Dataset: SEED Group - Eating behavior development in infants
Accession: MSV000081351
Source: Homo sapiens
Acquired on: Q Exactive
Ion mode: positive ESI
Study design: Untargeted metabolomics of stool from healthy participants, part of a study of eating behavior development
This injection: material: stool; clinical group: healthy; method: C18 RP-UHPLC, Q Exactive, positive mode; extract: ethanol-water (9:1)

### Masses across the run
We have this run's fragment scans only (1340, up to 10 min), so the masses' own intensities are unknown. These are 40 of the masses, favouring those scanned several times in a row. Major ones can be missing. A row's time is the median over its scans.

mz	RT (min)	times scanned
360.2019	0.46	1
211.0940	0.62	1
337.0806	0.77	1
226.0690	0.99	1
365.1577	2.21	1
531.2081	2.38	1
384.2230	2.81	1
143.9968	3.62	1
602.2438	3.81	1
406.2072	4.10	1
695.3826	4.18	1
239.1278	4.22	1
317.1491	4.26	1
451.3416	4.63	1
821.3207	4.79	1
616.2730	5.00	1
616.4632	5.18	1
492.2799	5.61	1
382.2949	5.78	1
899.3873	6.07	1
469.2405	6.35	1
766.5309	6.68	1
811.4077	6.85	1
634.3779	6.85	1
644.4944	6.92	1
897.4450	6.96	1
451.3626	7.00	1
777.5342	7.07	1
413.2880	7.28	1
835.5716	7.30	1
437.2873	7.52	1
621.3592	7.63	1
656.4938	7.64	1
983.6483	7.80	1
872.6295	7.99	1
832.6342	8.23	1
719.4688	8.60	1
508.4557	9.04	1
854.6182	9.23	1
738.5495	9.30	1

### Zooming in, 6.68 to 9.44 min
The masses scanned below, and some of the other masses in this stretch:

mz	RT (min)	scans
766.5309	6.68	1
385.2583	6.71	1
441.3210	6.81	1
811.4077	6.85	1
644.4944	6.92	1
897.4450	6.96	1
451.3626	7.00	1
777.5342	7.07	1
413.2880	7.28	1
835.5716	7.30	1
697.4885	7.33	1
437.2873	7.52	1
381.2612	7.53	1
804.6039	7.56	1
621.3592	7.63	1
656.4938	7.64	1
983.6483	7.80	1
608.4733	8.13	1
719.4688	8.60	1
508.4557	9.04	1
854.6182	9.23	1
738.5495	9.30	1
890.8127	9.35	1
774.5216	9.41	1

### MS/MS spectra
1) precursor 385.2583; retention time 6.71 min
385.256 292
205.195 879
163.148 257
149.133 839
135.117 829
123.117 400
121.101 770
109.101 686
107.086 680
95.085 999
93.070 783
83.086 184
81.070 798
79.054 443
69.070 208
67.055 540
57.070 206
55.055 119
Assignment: C21H37O6+; most likely C21H36O6 as [M+H]+. No structure assigned. Estimated probability 0.85.

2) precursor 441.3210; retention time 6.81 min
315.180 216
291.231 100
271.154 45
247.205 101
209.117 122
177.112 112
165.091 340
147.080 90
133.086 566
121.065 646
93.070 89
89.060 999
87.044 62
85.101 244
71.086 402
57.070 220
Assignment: Fragments: 315.180 C16H27O6+, 165.091 C10H13O2+, 121.065 C8H9O+, 85.101 C6H13+, 71.086 C5H11+, 57.070 C4H9+. Ion formula C25H45O6+; adduct and structure open. Estimated probability 0.99.

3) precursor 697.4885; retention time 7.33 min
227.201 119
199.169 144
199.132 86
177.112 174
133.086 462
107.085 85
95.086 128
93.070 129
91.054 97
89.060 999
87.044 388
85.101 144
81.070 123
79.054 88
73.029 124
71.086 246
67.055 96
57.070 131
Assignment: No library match. Ranked ion formulas (unconfirmed): C39H69O10+ 0.83. The first would be C39H68O10 as [M+H]+. Under C39H69O10+: fragments: 87.044 C4H7O2+, 71.086 C5H11+.

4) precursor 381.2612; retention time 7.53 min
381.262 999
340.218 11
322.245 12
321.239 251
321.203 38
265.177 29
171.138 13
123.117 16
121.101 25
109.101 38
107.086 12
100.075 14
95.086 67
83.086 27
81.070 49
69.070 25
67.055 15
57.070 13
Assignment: C20H38NaO5+; most likely C20H38O5 as [M+Na]+. No structure assigned. Estimated probability 0.96. Class: Fatty Acyls.

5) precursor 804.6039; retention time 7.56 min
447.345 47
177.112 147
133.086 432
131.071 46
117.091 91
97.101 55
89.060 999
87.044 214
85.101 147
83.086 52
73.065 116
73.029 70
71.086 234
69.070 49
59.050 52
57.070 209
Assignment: Assigned product ions: 89.060 C4H9O2+, 87.044 C4H7O2+, 71.086 C5H11+. C40H86NO14+; most likely C40H82O14 as [M+NH4]+. No structure assigned. Estimated probability 0.93.
Structure candidates for C40H82O14 [M+NH4]+, most likely first:
- CCCCCCCCCCCCCCOCCOCCOCCOCCOCCOCCOCCOCCOCCOCCOCCOCCOCCO (51%)
- not listed (49%)

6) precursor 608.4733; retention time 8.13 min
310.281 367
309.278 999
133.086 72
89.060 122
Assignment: C32H66NO9+; most likely C32H62O9 as [M+NH4]+. No structure assigned. Estimated probability 1.00. Class: Fatty Acyls.
Structure candidates for C32H62O9 [M+NH4]+, most likely first:
- CCCCCCCCC=CCCCCCCCC(=O)OCCOCCOCCOCCOCCOCCOCCO (in silico) (17%)
- not listed (83%)

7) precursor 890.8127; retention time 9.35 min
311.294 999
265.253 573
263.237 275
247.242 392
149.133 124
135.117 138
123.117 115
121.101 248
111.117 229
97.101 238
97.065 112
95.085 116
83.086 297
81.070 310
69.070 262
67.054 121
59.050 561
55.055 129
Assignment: Best ion formula, uncertain: C56H108NO6+.

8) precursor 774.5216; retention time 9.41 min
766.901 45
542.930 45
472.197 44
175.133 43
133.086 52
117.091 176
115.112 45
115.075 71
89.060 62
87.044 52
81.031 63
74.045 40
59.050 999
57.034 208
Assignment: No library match. No confident formula. By mass alone: 117.091 C6H13O2+, 115.075 C6H11O2+, 89.060 C4H9O2+, 59.050 C3H7O+, 57.034 C3H5O+.

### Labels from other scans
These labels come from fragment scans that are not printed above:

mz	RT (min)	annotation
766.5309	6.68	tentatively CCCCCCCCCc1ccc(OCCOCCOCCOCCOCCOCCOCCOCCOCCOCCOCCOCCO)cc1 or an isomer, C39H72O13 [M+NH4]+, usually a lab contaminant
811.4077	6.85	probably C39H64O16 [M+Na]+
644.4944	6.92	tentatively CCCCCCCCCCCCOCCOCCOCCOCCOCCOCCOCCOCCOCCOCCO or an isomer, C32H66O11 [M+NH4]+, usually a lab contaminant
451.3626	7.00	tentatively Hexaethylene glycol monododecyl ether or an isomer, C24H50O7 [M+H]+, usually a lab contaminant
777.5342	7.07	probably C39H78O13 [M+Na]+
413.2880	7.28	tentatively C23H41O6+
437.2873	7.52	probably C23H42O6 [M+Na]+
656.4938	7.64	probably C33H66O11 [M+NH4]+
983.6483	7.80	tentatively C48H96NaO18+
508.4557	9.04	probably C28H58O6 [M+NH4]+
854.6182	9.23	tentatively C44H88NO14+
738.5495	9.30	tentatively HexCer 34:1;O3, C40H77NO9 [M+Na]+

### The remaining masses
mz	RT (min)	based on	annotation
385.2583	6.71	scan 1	probably C21H36O6 [M+H]+
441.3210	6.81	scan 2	C25H45O6+
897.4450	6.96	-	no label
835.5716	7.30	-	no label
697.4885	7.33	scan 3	no label
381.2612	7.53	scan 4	probably C20H38O5 [M+Na]+
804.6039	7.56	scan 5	probably C40H82O14 [M+NH4]+, in a PEG-type series, so probably a contaminant
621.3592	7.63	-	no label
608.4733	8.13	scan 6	probably C32H62O9 [M+NH4]+
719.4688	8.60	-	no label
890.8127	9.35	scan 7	tentatively C56H108NO6+
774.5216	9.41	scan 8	no label